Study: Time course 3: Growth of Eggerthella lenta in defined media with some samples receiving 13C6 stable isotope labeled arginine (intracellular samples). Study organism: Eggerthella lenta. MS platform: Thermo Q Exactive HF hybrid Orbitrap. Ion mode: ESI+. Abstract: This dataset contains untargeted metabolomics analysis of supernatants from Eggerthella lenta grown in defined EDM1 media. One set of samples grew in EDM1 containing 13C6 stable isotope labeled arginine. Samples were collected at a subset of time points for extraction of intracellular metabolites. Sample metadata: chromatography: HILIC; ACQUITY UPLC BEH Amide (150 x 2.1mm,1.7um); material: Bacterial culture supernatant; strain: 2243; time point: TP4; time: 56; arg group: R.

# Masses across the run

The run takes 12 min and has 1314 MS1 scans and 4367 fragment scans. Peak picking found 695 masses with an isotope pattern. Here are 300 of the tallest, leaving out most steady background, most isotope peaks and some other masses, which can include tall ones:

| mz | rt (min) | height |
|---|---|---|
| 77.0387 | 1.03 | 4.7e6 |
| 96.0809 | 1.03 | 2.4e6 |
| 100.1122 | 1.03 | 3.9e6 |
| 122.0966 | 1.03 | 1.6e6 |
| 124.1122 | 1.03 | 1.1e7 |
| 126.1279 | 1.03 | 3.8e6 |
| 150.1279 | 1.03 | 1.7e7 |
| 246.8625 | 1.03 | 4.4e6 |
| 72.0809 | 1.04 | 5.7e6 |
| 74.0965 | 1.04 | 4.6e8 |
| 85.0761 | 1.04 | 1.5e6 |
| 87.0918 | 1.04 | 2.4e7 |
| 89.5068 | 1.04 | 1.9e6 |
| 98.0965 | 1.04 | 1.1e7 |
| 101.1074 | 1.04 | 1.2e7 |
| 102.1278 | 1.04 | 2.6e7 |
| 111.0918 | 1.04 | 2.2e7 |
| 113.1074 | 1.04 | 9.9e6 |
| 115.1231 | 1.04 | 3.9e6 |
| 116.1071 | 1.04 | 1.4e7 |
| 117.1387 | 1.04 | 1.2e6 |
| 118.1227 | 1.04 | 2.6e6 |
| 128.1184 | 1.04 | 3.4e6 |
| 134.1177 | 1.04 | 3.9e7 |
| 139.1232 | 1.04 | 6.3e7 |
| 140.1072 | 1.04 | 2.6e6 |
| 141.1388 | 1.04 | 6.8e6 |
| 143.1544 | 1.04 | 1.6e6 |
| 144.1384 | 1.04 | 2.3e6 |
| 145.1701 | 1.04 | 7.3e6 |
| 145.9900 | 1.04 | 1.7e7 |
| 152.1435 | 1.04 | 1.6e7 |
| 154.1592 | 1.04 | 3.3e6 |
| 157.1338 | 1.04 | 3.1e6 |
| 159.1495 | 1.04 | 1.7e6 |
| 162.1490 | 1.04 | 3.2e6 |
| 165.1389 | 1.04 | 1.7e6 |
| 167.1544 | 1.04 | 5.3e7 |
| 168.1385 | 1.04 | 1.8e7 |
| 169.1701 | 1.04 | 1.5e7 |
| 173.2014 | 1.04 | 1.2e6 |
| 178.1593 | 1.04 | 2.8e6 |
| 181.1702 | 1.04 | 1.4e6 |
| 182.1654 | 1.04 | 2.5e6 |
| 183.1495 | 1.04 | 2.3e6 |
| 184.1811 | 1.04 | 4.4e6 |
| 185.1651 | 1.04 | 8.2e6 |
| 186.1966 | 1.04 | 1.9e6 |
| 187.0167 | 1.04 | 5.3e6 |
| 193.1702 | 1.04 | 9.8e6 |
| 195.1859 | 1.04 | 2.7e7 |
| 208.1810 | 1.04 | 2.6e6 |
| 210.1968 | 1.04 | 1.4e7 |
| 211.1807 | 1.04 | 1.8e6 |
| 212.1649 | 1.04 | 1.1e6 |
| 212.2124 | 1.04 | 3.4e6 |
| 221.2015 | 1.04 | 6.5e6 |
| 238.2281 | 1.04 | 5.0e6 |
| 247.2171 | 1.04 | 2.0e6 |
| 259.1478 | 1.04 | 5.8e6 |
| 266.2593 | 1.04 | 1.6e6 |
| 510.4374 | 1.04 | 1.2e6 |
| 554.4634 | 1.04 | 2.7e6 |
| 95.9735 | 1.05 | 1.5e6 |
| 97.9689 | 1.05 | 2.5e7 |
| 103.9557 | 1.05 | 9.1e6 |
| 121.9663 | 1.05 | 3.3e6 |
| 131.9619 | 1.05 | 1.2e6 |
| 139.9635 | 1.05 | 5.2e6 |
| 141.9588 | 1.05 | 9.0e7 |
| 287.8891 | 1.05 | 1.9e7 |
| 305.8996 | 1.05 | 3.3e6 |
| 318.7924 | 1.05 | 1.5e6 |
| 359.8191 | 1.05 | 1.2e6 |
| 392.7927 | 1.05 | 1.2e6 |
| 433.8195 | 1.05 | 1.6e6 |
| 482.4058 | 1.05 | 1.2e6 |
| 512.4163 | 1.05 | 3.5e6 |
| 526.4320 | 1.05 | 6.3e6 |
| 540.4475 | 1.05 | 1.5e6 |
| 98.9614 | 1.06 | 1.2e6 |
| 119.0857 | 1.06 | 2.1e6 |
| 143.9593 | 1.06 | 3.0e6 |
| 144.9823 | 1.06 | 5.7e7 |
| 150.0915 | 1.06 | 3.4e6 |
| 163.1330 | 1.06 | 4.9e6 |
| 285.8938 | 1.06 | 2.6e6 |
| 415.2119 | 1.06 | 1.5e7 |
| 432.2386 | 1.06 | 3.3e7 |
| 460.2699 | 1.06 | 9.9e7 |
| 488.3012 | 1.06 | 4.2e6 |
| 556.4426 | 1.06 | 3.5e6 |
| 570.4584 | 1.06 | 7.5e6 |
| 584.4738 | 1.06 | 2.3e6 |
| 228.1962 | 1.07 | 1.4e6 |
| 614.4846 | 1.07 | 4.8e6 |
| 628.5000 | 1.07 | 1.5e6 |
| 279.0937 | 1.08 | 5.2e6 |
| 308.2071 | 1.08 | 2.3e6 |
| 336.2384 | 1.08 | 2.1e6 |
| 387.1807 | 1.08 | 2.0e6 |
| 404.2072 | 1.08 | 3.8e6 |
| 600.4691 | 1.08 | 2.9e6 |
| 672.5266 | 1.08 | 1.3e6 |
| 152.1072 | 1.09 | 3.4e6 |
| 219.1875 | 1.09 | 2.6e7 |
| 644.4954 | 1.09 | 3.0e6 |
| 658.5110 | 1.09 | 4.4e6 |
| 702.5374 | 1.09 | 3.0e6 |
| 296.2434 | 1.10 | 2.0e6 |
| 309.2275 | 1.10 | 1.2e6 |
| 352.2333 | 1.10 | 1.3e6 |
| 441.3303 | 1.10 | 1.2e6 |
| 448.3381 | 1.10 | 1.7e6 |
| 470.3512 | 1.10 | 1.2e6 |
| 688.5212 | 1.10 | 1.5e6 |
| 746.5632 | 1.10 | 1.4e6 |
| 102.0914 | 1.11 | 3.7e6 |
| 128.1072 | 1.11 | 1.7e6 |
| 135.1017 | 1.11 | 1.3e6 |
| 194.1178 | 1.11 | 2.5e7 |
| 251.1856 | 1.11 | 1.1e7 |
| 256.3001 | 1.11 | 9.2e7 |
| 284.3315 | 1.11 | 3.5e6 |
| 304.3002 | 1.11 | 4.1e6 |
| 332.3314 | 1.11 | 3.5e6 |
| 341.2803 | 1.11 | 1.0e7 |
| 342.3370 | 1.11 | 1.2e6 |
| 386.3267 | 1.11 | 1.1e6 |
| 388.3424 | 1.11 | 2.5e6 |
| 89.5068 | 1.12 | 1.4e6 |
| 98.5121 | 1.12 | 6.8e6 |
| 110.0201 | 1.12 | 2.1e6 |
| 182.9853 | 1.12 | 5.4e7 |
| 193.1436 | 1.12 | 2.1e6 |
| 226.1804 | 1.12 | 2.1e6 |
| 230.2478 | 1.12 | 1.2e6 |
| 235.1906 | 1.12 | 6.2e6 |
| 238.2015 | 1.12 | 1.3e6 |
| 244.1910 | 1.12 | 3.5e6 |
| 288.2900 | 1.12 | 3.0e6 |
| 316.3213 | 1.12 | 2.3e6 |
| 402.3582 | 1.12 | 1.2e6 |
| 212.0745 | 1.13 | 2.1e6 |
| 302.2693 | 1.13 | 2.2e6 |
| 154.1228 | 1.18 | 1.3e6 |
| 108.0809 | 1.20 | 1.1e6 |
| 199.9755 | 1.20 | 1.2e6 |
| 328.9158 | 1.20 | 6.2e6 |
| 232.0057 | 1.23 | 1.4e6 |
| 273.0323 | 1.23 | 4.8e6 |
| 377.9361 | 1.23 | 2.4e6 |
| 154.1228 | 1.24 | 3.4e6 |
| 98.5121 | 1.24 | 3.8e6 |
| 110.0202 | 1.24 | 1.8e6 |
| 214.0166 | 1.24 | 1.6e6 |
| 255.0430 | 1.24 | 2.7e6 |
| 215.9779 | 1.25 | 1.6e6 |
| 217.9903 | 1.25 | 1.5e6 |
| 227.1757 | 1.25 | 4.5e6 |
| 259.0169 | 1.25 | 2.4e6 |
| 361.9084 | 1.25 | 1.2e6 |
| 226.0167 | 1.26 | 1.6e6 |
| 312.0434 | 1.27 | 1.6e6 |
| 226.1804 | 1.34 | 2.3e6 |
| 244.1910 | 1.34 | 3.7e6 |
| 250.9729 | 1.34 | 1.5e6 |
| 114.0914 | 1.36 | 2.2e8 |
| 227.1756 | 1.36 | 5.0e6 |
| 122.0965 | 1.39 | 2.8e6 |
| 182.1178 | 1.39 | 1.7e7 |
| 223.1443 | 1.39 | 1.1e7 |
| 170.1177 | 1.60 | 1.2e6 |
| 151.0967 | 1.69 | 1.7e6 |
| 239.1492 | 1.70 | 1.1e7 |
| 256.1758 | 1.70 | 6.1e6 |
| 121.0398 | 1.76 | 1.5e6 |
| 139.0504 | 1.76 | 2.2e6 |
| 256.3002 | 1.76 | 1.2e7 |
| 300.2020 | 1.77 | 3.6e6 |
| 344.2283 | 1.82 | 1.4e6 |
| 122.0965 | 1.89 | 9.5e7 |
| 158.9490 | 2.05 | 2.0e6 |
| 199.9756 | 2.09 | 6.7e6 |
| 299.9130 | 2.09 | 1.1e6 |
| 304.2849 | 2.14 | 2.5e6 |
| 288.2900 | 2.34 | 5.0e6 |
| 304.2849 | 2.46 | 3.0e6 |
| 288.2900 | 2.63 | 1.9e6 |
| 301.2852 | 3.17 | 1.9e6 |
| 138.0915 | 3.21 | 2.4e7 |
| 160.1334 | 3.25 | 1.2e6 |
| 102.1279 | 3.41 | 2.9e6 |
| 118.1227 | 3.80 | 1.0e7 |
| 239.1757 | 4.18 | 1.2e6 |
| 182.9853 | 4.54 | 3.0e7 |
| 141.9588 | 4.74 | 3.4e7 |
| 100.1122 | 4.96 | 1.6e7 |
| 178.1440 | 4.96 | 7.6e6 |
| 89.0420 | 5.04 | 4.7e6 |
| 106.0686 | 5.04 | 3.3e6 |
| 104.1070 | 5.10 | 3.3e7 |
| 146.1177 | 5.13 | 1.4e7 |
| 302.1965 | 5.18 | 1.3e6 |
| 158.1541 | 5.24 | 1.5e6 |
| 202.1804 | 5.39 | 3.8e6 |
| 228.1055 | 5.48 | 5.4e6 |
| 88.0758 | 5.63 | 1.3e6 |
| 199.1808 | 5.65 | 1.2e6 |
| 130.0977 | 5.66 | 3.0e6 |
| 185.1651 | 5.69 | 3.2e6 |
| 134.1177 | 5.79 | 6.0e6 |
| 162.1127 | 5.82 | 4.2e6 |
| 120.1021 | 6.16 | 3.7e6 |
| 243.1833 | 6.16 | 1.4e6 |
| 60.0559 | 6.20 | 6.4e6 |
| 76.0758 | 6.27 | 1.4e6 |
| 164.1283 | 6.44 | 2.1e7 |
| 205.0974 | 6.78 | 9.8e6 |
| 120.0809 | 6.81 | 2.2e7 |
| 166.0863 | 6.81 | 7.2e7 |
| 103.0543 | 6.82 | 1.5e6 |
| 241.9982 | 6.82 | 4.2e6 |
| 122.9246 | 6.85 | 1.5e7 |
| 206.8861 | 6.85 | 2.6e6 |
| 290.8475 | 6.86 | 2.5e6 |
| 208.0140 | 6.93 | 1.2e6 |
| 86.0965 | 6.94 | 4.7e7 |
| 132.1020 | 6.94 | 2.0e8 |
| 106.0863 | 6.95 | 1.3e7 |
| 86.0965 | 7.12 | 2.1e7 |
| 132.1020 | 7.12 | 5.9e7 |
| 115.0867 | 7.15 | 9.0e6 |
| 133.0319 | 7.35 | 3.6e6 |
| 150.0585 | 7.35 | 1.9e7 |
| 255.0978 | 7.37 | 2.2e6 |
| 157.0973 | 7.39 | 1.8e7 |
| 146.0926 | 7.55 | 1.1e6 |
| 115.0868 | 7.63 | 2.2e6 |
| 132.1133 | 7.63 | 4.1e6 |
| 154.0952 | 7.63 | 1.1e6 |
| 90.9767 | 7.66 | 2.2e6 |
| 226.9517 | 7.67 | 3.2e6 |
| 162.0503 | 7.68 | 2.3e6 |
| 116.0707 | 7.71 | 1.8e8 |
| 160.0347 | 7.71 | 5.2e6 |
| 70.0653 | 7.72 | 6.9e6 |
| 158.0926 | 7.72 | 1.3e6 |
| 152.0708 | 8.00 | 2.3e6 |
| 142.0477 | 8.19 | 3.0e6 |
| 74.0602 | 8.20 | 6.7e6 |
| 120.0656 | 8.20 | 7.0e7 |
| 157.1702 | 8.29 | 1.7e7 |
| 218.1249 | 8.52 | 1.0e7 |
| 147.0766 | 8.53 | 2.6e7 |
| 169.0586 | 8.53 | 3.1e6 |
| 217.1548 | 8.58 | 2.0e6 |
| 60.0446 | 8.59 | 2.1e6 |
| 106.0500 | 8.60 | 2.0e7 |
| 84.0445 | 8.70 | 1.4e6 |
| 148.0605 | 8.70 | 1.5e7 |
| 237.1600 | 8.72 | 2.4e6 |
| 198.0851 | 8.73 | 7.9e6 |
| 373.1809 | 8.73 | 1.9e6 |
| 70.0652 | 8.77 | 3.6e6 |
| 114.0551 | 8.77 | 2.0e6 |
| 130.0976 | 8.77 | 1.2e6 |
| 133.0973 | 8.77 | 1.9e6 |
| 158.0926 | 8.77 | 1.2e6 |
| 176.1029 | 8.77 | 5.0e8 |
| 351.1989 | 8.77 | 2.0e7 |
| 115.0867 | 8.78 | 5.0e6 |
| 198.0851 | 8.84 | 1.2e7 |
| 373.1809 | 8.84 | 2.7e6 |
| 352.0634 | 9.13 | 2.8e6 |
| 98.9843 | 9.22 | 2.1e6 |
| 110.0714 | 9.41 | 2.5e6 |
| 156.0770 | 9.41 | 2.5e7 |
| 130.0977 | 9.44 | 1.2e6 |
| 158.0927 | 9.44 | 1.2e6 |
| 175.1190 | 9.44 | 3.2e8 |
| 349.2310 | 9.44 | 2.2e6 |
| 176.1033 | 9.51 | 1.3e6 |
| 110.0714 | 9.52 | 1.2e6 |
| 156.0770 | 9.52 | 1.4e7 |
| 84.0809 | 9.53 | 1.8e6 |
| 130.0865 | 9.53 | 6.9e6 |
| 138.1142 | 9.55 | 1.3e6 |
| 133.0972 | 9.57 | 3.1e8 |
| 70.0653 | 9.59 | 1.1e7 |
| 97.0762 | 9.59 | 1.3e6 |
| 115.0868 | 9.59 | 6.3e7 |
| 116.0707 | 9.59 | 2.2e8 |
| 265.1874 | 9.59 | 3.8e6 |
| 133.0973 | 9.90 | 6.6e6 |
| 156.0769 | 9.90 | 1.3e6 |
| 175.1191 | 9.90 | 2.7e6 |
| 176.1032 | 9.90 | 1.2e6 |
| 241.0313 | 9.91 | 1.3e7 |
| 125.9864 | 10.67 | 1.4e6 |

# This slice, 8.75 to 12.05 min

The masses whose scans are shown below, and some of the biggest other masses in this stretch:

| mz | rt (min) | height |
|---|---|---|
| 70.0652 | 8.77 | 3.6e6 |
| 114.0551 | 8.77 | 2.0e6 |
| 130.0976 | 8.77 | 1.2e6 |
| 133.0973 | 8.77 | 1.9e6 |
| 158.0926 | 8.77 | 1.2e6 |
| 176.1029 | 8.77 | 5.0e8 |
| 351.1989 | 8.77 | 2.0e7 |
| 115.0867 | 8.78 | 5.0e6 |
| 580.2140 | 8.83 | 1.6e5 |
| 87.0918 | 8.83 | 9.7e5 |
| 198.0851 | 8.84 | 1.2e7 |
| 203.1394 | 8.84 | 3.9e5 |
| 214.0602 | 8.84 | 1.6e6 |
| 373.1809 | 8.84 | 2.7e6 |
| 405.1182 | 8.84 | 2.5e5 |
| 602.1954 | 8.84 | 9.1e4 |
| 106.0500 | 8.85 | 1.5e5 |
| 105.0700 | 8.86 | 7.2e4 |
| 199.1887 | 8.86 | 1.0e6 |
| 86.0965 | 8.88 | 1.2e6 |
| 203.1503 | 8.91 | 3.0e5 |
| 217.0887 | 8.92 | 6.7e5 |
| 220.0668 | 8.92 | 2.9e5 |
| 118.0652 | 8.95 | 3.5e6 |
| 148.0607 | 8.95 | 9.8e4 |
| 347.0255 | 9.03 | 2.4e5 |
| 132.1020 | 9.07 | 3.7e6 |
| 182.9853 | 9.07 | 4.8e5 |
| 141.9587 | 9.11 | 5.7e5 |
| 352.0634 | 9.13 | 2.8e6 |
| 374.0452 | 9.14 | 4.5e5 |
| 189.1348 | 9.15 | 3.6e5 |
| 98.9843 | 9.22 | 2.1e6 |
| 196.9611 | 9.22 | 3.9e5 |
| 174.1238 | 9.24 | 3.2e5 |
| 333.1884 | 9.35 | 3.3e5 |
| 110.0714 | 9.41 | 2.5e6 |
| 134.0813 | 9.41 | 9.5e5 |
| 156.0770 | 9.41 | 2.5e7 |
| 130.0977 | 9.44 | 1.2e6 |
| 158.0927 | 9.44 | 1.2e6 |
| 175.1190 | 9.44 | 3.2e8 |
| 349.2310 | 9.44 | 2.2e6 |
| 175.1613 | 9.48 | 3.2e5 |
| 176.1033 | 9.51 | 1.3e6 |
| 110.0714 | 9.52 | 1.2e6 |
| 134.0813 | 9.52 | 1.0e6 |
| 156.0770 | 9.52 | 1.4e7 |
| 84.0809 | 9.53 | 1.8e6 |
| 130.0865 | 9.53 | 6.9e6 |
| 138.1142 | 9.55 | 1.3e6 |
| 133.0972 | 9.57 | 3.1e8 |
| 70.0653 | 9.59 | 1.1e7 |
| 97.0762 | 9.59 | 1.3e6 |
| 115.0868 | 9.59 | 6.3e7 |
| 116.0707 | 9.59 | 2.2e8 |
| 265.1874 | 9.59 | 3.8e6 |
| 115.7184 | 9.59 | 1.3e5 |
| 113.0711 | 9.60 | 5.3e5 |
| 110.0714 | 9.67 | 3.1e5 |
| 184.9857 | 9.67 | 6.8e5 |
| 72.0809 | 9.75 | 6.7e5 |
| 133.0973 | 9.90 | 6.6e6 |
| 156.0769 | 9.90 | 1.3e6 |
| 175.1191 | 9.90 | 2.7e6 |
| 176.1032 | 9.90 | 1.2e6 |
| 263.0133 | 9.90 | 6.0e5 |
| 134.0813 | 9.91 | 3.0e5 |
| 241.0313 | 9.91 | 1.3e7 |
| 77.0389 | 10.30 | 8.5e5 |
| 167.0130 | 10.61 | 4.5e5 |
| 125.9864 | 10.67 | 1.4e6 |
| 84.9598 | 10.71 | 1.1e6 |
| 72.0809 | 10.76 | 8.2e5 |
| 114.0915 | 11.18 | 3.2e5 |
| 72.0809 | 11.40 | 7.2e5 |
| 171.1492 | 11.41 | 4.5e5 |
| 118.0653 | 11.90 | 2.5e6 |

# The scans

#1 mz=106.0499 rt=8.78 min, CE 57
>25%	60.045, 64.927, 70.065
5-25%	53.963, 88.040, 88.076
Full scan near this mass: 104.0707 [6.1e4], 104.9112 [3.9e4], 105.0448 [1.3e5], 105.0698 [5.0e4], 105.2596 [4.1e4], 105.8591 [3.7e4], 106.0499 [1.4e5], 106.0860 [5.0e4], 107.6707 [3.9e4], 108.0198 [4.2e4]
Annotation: Likely SERINE, NC(CO)C(=O)O (C3H7NO3, [M+H]+). (p = 0.79). Class: Carboxylic acids and derivatives. A better scan would help confirm this.
Fragment ions:
  m/z 60.045 C2H6NO+ loss of CH2O2
  m/z 88.040 C3H6NO2+ loss of H2O
Candidates for C3H7NO3 [M+H]+, with the chance of each:
  SERINE, NC(CO)C(=O)O (0.79)
  none of these (0.21)

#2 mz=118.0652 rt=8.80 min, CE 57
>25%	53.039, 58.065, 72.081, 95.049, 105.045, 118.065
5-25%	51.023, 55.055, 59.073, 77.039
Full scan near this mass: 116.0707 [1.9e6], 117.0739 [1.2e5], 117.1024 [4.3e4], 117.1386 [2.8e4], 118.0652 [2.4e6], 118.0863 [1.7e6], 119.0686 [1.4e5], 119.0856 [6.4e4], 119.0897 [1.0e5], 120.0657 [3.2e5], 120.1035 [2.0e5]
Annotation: Composition C8H8N+; not identified further.

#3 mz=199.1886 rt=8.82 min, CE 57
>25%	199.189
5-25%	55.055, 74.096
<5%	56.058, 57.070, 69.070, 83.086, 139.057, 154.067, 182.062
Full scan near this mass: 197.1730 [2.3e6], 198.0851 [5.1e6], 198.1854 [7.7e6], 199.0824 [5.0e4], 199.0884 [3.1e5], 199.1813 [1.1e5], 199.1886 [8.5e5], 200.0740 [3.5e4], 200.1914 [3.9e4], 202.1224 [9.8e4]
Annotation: [M+H]+ of C12H23NO; best candidate, uncertain: Azacyclotridecan-2-one, O=C1CCCCCCCCCCCN1. What was isolated is the M+1 isotope of that ion. (p = 0.58)

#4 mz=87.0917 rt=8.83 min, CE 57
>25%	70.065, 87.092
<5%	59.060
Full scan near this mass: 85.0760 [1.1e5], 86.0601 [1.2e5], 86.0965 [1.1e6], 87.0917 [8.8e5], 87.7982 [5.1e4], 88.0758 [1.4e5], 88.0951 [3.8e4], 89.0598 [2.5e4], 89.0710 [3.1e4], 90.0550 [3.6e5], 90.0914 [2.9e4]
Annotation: [M+H]+ of C4H10N2; best candidate, uncertain: Piperazine, C1CNCCN1. (p = 0.69).
Fragment ions:
  m/z 59.060 C2H7N2+ loss of C2H4
  m/z 70.065 C4H8N+ loss of NH3
  m/z 87.092 C4H11N2+ (precursor)
Candidates for C4H10N2 [M+H]+, with the chance of each:
  Piperazine, C1CNCCN1 (0.69)
  pyrrolidin-3-amine, NC1CCNC1 (0.04)
  none of these (0.27)

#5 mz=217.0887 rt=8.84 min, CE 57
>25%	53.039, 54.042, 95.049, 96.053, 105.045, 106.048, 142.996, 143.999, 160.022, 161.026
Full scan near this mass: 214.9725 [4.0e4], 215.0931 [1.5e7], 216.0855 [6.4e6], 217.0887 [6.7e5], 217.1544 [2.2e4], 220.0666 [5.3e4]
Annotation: Reads as magnesium adduct ion (MgC4H16N3O4Na+). (p = 0.55)

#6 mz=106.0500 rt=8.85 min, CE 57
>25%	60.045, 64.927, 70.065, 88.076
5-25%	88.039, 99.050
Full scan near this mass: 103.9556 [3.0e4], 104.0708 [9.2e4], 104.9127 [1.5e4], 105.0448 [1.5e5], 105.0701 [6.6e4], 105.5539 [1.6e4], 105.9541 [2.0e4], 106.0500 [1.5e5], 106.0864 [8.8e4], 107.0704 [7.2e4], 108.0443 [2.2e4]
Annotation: Likely SERINE, NC(CO)C(=O)O (C3H7NO3, [M+H]+). (p = 0.84). Class: Carboxylic acids and derivatives.
Fragment ions:
  m/z 60.045 C2H6NO+ loss of CH2O2
  m/z 88.039 C3H6NO2+ loss of H2O
Candidates for C3H7NO3 [M+H]+, with the chance of each:
  SERINE, NC(CO)C(=O)O (0.84)
  none of these (0.16)

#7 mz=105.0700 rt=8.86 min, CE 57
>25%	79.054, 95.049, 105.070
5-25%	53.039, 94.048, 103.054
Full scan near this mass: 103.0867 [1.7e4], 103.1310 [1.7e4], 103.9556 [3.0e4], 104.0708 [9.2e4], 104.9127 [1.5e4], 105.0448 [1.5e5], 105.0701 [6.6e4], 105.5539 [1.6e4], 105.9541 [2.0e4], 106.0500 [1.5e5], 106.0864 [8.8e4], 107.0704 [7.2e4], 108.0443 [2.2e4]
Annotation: Composition C8H9+; not identified further. The spectrum may be mixed.

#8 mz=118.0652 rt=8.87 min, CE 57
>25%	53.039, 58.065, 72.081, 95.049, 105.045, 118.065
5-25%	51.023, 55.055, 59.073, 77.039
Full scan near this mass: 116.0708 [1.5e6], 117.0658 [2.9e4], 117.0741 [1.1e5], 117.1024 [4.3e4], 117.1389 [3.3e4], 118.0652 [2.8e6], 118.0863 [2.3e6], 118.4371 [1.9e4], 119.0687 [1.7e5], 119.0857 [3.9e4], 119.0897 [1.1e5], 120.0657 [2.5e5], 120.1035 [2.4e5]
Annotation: Composition C8H8N+; not identified further.

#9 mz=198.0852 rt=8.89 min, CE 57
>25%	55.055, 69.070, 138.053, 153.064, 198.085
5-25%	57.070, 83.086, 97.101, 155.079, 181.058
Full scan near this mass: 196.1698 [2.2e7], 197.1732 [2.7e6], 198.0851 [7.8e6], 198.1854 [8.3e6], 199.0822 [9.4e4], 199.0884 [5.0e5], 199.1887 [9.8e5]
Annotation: Likely Citrulline, NC(=O)NCCCC(N)C(=O)O (C6H13N3O3, [M+Na]+). (p = 0.77) Class: Carboxylic acids and derivatives. The spectrum may be mixed.
Fragment ions:
  m/z 55.055 C4H7+ loss of C2H6N3NaO3
  m/z 57.070 C4H9+ loss of C2H4N3NaO3
  m/z 69.070 C5H9+ loss of CH4N3NaO3
  m/z 138.053 C5H9NNaO2+ loss of CH4N2O
  m/z 153.064 C5H10N2NaO2+ loss of CH3NO
  m/z 155.079 C5H12N2NaO2+ loss of HNCO
  m/z 181.058 C6H10N2NaO3+ loss of NH3
  m/z 198.085 C6H13N3NaO3+ (precursor)
Candidates for C6H13N3O3 [M+Na]+, with the chance of each:
  Citrulline, NC(=O)NCCCC(N)C(=O)O (0.77)
  none of these (0.23)

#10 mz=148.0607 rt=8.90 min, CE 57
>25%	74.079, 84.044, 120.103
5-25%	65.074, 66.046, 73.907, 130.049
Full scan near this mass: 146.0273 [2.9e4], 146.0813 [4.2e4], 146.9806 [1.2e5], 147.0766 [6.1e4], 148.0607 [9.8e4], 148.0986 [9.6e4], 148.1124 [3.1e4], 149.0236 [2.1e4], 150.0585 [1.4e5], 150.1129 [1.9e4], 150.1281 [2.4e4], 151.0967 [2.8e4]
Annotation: Likely glutamic acid, NC(CCC(=O)O)C(=O)O (C5H9NO4, [M+H]+). Some main peaks are unassigned, so the spectrum may be mixed. The spectrum may be mixed.

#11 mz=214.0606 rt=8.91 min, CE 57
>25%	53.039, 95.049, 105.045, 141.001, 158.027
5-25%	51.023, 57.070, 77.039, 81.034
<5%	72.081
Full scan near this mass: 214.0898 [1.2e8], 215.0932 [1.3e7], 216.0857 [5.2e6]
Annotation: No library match. No confident formula. By mass alone: 105.045 C6H5N2+, 95.049 C6H7O+, 81.034 C5H5O+, 77.039 C6H5+, 53.039 C4H5+, 51.023 C4H3+. The spectrum may be mixed.

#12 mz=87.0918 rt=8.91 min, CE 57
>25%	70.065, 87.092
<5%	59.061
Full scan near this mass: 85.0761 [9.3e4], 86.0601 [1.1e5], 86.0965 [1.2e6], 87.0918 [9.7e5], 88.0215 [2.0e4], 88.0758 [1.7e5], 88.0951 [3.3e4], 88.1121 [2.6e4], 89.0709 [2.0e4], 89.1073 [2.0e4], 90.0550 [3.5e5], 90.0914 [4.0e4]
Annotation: [M+H]+ of C4H10N2; best candidate, uncertain: Piperazine, C1CNCCN1. (p = 0.69).
Fragment ions:
  m/z 59.061 C2H7N2+ loss of C2H4
  m/z 70.065 C4H8N+ loss of NH3
  m/z 87.092 C4H11N2+ (precursor)
Candidates for C4H10N2 [M+H]+, with the chance of each:
  Piperazine, C1CNCCN1 (0.69)
  pyrrolidin-3-amine, NC1CCNC1 (0.04)
  none of these (0.27)

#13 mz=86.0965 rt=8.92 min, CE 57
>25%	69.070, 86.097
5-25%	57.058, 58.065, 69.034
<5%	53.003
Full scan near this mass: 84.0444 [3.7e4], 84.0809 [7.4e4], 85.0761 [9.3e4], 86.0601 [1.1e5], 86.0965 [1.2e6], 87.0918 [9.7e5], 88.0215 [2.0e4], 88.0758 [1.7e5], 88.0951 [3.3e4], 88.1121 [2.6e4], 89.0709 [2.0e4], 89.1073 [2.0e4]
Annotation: Ion C5H12N+, likely [M+H]+ of C5H11N; structure open. (p = 0.86).
Fragment ions:
  m/z 58.065 C3H8N+ loss of C2H4
  m/z 69.070 C5H9+ loss of NH3
  m/z 86.097 C5H12N+ (precursor)
Candidates for C5H11N [M+H]+, with the chance of each:
  Piperidine, C1CCNCC1 (0.10)
  3-methylbutan-1-imine, CC(C)CC=N (0.10)
  2-methylbutan-1-imine, CCC(C)C=N (0.04)
  none of these (0.76)

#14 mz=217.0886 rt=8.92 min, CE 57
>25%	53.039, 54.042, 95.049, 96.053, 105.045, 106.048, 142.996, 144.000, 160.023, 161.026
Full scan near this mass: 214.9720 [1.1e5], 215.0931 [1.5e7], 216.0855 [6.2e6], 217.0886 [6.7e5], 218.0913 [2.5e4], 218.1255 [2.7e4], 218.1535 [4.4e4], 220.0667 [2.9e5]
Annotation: Reads as magnesium adduct ion (MgC4H16N3O4Na+). (p = 0.55)

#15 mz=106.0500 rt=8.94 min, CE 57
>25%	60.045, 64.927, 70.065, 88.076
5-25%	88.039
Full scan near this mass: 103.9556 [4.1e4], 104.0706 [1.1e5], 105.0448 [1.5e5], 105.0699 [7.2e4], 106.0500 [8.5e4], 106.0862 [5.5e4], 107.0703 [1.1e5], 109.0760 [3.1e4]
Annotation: Likely SERINE, NC(CO)C(=O)O (C3H7NO3, [M+H]+).

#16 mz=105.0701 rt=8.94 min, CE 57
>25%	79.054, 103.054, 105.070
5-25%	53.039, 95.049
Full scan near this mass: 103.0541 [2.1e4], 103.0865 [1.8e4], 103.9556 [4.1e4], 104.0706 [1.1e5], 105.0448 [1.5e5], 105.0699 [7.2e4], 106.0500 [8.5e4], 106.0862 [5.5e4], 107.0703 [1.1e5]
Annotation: Composition C8H9+; not identified further. The spectrum may be mixed.

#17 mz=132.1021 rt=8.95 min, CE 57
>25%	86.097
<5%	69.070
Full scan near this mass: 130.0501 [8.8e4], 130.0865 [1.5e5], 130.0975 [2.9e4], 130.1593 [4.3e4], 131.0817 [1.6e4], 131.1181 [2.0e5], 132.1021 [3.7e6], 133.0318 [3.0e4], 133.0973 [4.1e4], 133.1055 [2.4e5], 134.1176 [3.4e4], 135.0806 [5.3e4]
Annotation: Ion C6H14NO2+, likely [M+H]+ of C6H13NO2; structure open. (p = 0.81). Class: Carboxylic acids and derivatives.
Fragment ions:
  m/z 69.070 C5H9+ loss of CH5NO2
  m/z 86.097 C5H12N+ loss of CH2O2

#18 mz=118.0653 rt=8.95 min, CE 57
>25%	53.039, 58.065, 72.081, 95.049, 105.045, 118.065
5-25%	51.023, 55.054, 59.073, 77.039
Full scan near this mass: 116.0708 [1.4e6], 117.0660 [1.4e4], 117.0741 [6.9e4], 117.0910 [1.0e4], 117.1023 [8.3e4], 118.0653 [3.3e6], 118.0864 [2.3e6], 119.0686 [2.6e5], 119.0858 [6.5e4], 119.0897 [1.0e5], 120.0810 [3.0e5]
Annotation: Composition C8H8N+; not identified further.

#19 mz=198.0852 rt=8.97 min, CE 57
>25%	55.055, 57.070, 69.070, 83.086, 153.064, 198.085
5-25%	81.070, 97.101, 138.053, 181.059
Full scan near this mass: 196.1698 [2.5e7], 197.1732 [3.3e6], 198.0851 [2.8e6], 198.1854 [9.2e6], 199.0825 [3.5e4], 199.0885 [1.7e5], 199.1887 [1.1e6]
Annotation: Likely Citrulline, NC(=O)NCCCC(N)C(=O)O (C6H13N3O3, [M+Na]+). (p = 0.86) Class: Carboxylic acids and derivatives. The spectrum may be mixed.
Fragment ions:
  m/z 55.055 C4H7+ loss of C2H6N3NaO3
  m/z 57.070 C4H9+ loss of C2H4N3NaO3
  m/z 69.070 C5H9+ loss of CH4N3NaO3
  m/z 138.053 C5H9NNaO2+ loss of CH4N2O
  m/z 153.064 C5H10N2NaO2+ loss of CH3NO
  m/z 181.059 C6H10N2NaO3+ loss of NH3
  m/z 198.085 C6H13N3NaO3+ (precursor)
Candidates for C6H13N3O3 [M+Na]+, with the chance of each:
  Citrulline, NC(=O)NCCCC(N)C(=O)O (0.86)
  none of these (0.14)

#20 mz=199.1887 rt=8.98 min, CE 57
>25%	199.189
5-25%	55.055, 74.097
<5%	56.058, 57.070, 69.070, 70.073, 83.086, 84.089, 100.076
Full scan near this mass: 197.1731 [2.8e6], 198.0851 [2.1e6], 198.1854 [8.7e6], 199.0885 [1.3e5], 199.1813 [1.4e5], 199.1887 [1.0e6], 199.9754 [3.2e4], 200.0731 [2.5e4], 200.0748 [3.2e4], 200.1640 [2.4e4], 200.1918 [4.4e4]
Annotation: [M+H]+ of C12H23NO; best candidate, uncertain: Azacyclotridecan-2-one, O=C1CCCCCCCCCCCN1. What was isolated is the M+1 isotope of that ion. (p = 0.58)

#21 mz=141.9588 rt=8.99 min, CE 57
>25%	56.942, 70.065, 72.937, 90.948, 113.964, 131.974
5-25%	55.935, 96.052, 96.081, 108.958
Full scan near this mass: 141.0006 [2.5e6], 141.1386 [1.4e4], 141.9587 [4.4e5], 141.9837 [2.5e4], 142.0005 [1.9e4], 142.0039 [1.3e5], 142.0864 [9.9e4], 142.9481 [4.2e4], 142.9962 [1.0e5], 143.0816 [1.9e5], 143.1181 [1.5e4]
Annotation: Likely inorganic or metal-containing ion. (p = 0.80)

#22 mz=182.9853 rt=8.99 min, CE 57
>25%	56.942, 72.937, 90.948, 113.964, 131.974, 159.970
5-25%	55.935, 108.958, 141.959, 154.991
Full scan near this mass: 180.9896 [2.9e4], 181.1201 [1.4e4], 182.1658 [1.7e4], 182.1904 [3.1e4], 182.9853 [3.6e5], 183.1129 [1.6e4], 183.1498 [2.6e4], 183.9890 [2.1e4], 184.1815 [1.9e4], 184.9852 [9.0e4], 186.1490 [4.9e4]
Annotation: Likely inorganic or metal-containing ion. (p = 0.80)

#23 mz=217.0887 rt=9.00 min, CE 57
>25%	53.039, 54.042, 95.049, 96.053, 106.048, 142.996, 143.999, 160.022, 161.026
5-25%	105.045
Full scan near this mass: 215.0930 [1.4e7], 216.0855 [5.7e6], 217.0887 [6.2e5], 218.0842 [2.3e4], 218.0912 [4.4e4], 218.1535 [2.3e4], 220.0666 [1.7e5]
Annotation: Reads as magnesium adduct ion (MgC4H16N3O4Na+). (p = 0.55)

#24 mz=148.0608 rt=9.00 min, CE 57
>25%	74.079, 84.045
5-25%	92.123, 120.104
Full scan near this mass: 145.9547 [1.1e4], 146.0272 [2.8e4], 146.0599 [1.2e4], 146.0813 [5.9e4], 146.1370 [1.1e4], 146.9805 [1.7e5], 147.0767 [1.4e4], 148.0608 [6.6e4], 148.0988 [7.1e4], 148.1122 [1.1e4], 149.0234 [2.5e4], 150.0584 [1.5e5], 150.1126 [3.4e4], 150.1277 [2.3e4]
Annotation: Tentative composition C5H10NO4+. Some main peaks are unassigned, so the spectrum may be mixed. The spectrum may be mixed.

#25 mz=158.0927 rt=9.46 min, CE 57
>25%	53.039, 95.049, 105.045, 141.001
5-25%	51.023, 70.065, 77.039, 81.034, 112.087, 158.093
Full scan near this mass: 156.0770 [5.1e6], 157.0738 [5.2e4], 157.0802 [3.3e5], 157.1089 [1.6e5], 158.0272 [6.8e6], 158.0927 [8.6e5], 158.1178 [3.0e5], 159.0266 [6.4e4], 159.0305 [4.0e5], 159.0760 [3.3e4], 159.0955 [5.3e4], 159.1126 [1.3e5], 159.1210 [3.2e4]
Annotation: Ion C6H12N3O2+, likely [M+H]+ of C6H11N3O2; structure open. The spectrum may be mixed.

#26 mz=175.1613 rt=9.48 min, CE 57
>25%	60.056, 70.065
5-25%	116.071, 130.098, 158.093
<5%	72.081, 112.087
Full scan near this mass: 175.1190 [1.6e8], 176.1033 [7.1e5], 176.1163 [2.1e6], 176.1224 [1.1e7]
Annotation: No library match. No confident formula. The spectrum may be mixed.

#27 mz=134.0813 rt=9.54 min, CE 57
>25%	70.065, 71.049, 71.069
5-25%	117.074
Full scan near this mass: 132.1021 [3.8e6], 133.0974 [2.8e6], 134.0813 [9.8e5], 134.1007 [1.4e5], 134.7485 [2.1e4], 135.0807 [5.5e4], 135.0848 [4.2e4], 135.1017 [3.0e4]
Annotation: Ion C5H12NO3+, likely [M+H]+ of C5H11NO3; structure open. Some main peaks are unassigned, so the spectrum may be mixed.

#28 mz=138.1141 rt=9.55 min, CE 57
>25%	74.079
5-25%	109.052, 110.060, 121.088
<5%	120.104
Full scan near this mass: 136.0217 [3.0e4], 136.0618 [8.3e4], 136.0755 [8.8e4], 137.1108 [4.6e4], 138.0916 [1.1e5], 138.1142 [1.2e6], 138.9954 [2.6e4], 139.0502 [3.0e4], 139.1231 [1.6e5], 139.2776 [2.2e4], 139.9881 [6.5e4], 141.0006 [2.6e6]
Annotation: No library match. No confident formula. Mass differences fit NH3 to 121.088.

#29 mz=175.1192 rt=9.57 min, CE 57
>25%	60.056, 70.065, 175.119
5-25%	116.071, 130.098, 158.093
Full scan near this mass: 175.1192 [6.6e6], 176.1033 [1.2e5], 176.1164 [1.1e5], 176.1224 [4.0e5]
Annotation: [M+H]+, C6H14N4O2, N=C(N)NCCCC(N)C(=O)O, Arginine [level 2]. (Organic acids and derivatives / Carboxylic acids and derivatives).
Fragment ions:
  m/z 70.065 C4H8N+ loss of C2H7N3O2
  m/z 116.071 C5H10NO2+ from *CCCC(N)C(=O)O
  m/z 130.098 C5H12N3O+ loss of CH3NO
  m/z 158.093 C6H12N3O2+ loss of NH3
  m/z 175.119 C6H15N4O2+ (precursor)

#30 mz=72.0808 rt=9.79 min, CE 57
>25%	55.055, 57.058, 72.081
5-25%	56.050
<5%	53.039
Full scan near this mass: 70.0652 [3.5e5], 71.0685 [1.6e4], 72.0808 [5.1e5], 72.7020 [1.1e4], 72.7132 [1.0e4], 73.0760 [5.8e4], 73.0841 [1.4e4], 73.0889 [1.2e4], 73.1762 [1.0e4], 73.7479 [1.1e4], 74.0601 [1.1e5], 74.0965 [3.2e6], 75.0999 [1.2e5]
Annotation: Ion C4H10N+, likely [M+H]+ of C4H9N; structure open. (p = 0.92).
Fragment ions:
  m/z 55.055 C4H7+ loss of NH3
  m/z 56.050 C3H6N+ loss of CH4
  m/z 72.081 C4H10N+ (precursor)
Candidates, with the chance of each:
  Pyrrolidine, C1CCNC1 as [M+H]+ (0.42)
  1-amino-2-methylpropan-2-ol, CC(C)(O)CN as [M+H-H2O]+ (0.05)
  none of these (0.53)

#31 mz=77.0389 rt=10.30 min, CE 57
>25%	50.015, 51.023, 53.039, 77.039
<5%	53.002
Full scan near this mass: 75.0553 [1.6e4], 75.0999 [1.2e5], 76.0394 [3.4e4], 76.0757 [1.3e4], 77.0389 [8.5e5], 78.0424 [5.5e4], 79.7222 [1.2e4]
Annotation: Tentative composition C6H5+. May be an in-source fragment. (p = 0.67).
Fragment ions:
  m/z 50.015 C4H2+•
  m/z 51.023 C4H3+ loss of C2H2
  m/z 77.039 C6H5+ (precursor)

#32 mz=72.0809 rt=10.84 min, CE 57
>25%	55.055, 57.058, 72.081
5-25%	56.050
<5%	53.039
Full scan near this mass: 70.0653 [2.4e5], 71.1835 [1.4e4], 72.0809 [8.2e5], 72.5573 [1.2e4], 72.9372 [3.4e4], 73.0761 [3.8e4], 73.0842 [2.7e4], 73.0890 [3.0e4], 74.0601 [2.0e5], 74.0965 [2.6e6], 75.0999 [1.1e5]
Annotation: Ion C4H10N+, likely [M+H]+ of C4H9N; structure open. (p = 0.92).
Fragment ions:
  m/z 55.055 C4H7+ loss of NH3
  m/z 56.050 C3H6N+ loss of CH4
  m/z 72.081 C4H10N+ (precursor)
Candidates, with the chance of each:
  Pyrrolidine, C1CCNC1 as [M+H]+ (0.42)
  1-amino-2-methylpropan-2-ol, CC(C)(O)CN as [M+H-H2O]+ (0.05)
  none of these (0.53)

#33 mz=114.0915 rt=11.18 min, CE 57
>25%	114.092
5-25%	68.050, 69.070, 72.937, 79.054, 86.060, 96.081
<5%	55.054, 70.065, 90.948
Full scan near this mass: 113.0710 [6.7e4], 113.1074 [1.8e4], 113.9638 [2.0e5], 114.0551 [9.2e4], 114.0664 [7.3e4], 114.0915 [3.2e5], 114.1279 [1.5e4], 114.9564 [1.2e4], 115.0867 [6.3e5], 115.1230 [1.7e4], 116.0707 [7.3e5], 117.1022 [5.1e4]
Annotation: Ion C6H12NO+, likely [M+H]+ of C6H11NO; structure open. (p = 0.72) The spectrum may be mixed.
Fragment ions:
  m/z 55.054 C4H7+ loss of C2H5NO
  m/z 68.050 C4H6N+ loss of C2H6O
  m/z 69.070 C5H9+ loss of CH3NO
  m/z 70.065 C4H8N+ loss of C2H4O
  m/z 79.054 C6H7+ loss of H2O + NH3
  m/z 86.060 C4H8NO+ loss of C2H4
  m/z 96.081 C6H10N+ loss of H2O
  m/z 114.092 C6H12NO+ (precursor)
Candidates, with the chance of each:
  Aminocaproic acid, NCCCCCC(=O)O as [M+H-H2O]+ (0.10)
  Leucine, CC(C)CC(N)C(=O)O as [M+H-H2O]+ (0.06)
  Caprolactam, OC1=NCCCCC1 as [M+H]+ (0.04)
  none of these (0.80)

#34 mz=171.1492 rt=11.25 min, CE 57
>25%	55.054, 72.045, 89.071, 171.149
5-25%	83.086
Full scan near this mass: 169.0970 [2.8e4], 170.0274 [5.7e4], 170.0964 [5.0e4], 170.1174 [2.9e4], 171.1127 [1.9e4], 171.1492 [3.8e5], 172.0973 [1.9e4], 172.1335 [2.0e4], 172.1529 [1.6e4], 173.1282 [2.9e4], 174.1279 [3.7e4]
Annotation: Ion C9H19N2O+, likely [M+H]+ of C9H18N2O; structure open. (p = 0.90).
Fragment ions:
  m/z 55.054 C4H7+ loss of C5H12N2O
  m/z 72.045 C3H6NO+ loss of C6H13N
  m/z 83.086 C6H11+ loss of C3H8N2O
  m/z 89.071 C3H9N2O+ loss of C6H10
  m/z 171.149 C9H19N2O+ (precursor)
Candidates for C9H18N2O [M+H]+, with the chance of each:
  3-Cyclohexyl-1,1-dimethylurea, CN(C)C(=O)NC1CCCCC1 (0.28)
  none of these (0.72)

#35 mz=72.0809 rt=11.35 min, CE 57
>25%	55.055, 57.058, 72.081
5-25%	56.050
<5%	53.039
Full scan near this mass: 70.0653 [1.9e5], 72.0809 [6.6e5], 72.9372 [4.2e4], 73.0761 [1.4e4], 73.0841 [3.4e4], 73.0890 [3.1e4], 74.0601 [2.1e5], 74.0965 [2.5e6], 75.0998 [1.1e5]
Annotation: Ion C4H10N+, likely [M+H]+ of C4H9N; structure open. (p = 0.91).
Fragment ions:
  m/z 55.055 C4H7+ loss of NH3
  m/z 56.050 C3H6N+ loss of CH4
  m/z 72.081 C4H10N+ (precursor)
Candidates, with the chance of each:
  Pyrrolidine, C1CCNC1 as [M+H]+ (0.42)
  1-amino-2-methylpropan-2-ol, CC(C)(O)CN as [M+H-H2O]+ (0.05)
  none of these (0.53)

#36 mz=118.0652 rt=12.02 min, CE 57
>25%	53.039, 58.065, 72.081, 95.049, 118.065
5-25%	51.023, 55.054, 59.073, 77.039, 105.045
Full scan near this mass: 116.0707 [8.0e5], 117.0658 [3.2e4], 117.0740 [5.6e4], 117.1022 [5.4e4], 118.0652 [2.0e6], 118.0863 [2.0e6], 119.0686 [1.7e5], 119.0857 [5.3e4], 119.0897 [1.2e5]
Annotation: Composition C8H8N+; not identified further. The spectrum may be mixed.

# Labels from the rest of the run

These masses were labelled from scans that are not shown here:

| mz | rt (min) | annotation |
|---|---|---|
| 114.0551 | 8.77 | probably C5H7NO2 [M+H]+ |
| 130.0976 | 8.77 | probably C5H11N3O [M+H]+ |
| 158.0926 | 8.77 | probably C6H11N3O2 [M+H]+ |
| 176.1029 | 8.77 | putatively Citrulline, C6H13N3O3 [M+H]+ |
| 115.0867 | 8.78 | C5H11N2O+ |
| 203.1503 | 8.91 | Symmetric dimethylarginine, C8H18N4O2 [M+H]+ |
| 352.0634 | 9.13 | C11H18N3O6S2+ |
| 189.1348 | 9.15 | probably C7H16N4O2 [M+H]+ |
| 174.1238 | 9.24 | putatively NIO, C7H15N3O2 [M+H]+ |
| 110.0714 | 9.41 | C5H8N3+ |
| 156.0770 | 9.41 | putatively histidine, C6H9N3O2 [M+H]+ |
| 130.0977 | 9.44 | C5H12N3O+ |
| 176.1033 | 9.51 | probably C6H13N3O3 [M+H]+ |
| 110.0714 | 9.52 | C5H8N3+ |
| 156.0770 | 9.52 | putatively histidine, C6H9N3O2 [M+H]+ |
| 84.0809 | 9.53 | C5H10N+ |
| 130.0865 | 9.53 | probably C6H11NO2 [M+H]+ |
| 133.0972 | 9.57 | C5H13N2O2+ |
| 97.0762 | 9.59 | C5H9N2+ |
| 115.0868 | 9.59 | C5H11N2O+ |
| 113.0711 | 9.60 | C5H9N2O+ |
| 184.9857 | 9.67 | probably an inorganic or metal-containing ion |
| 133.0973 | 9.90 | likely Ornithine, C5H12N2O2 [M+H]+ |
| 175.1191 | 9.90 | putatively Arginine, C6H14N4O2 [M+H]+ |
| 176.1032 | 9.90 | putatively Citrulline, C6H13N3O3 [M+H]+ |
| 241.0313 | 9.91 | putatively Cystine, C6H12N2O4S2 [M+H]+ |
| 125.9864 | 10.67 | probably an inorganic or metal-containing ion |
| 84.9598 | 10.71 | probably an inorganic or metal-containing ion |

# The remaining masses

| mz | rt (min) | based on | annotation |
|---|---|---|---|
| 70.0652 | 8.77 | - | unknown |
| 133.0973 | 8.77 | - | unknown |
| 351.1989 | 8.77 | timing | probably [2M+H]+ of the molecule that gives 176.1029 (putatively Citrulline) |
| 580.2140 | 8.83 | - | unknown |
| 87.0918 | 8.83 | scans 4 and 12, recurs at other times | tentatively Piperazine, C4H10N2 [M+H]+ (perhaps background, or a peak's tail) |
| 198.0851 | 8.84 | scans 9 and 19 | likely Citrulline, C6H13N3O3 [M+Na]+ (the spectrum may be mixed) |
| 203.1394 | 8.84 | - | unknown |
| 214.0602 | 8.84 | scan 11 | unknown |
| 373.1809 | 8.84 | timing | probably [2M+Na]+ of the molecule that gives 198.0851 (likely Citrulline) |
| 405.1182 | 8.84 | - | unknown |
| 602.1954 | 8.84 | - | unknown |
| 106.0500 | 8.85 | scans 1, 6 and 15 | likely SERINE, C3H7NO3 [M+H]+ |
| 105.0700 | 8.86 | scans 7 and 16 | probably C8H9+ (the spectrum may be mixed) |
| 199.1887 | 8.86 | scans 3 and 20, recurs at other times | perhaps an isotope peak of C12H24NO+ (perhaps background, or a peak's tail) |
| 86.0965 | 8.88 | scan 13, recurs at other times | probably C5H11N [M+H]+ (perhaps background, or a peak's tail) |
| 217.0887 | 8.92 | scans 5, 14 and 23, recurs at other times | probably a magnesium adduct ion (perhaps background, or a peak's tail) |
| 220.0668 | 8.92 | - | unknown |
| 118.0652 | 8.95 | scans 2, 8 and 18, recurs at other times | probably C8H8N+ (perhaps background, or a peak's tail) |
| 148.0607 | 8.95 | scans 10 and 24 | likely glutamic acid, C5H9NO4 [M+H]+ (the spectrum may be mixed) |
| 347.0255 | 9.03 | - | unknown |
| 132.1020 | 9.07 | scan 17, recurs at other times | probably C6H13NO2 [M+H]+ (perhaps background, or a peak's tail) |
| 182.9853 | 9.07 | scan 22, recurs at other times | probably an inorganic or metal-containing ion (perhaps background, or a peak's tail) |
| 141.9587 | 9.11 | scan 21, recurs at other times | probably an inorganic or metal-containing ion (perhaps background, or a peak's tail) |
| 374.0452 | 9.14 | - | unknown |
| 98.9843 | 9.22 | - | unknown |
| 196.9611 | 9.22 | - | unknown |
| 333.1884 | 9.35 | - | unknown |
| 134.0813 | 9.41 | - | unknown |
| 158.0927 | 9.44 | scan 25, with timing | probably [M+H-NH3]+ of the molecule that gives 175.1190 (putatively Arginine) |
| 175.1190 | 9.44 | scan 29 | putatively Arginine, C6H14N4O2 [M+H]+ |
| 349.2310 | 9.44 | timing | probably [2M+H]+ of the molecule that gives 175.1190 (putatively Arginine) |
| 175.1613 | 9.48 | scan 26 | unknown |
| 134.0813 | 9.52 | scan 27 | probably C5H11NO3 [M+H]+ (the spectrum may be mixed) |
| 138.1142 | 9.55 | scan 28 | unknown |
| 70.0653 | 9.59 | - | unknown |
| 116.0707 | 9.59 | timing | probably [M+H-NH3]+ of the molecule that gives 133.0972 (C5H12N2O2) |
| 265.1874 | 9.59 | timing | probably [2M+H]+ of the molecule that gives 133.0972 (C5H12N2O2) |
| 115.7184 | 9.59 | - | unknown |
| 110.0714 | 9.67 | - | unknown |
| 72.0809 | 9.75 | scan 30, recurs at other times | probably C4H9N [M+H]+ (perhaps background, or a peak's tail) |
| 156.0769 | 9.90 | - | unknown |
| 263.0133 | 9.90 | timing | probably [M+Na]+ of the molecule that gives 241.0313 (putatively Cystine) |
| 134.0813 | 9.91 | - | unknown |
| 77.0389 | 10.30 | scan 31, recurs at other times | tentatively C6H5+ (perhaps background, or a peak's tail) |
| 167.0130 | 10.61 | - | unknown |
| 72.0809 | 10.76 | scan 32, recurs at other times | probably C4H9N [M+H]+ (perhaps background, or a peak's tail) |
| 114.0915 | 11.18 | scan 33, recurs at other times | probably C6H11NO [M+H]+ (the spectrum may be mixed) (perhaps background, or a peak's tail) |
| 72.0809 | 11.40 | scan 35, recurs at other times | probably C4H9N [M+H]+ (perhaps background, or a peak's tail) |
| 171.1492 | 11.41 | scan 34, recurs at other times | probably C9H18N2O [M+H]+ (perhaps background, or a peak's tail) |
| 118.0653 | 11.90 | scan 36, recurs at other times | probably C8H8N+ (the spectrum may be mixed) (perhaps background, or a peak's tail) |

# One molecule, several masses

- At 8.77 min, 2 masses probably come from one molecule, putatively Citrulline (C6H13N3O3): 176.1029 [M+H]+ and 351.1989 [2M+H]+.
- At 8.84 min, 2 masses probably come from one molecule, likely Citrulline (C6H13N3O3): 198.0851 [M+Na]+ and 373.1809 [2M+Na]+.
- At 9.44 min, 3 masses probably come from one molecule, putatively Arginine (C6H14N4O2): 175.1190 [M+H]+, 349.2310 [2M+H]+ and 158.0927 [M+H-NH3]+.
- At 9.57 min, 3 masses probably come from one molecule, C5H12N2O2: 133.0972 [M+H]+, 265.1874 [2M+H]+ and 116.0707 [M+H-NH3]+.
- At 9.91 min, 2 masses probably come from one molecule, putatively Cystine (C6H12N2O4S2): 241.0313 [M+H]+ and 263.0133 [M+Na]+.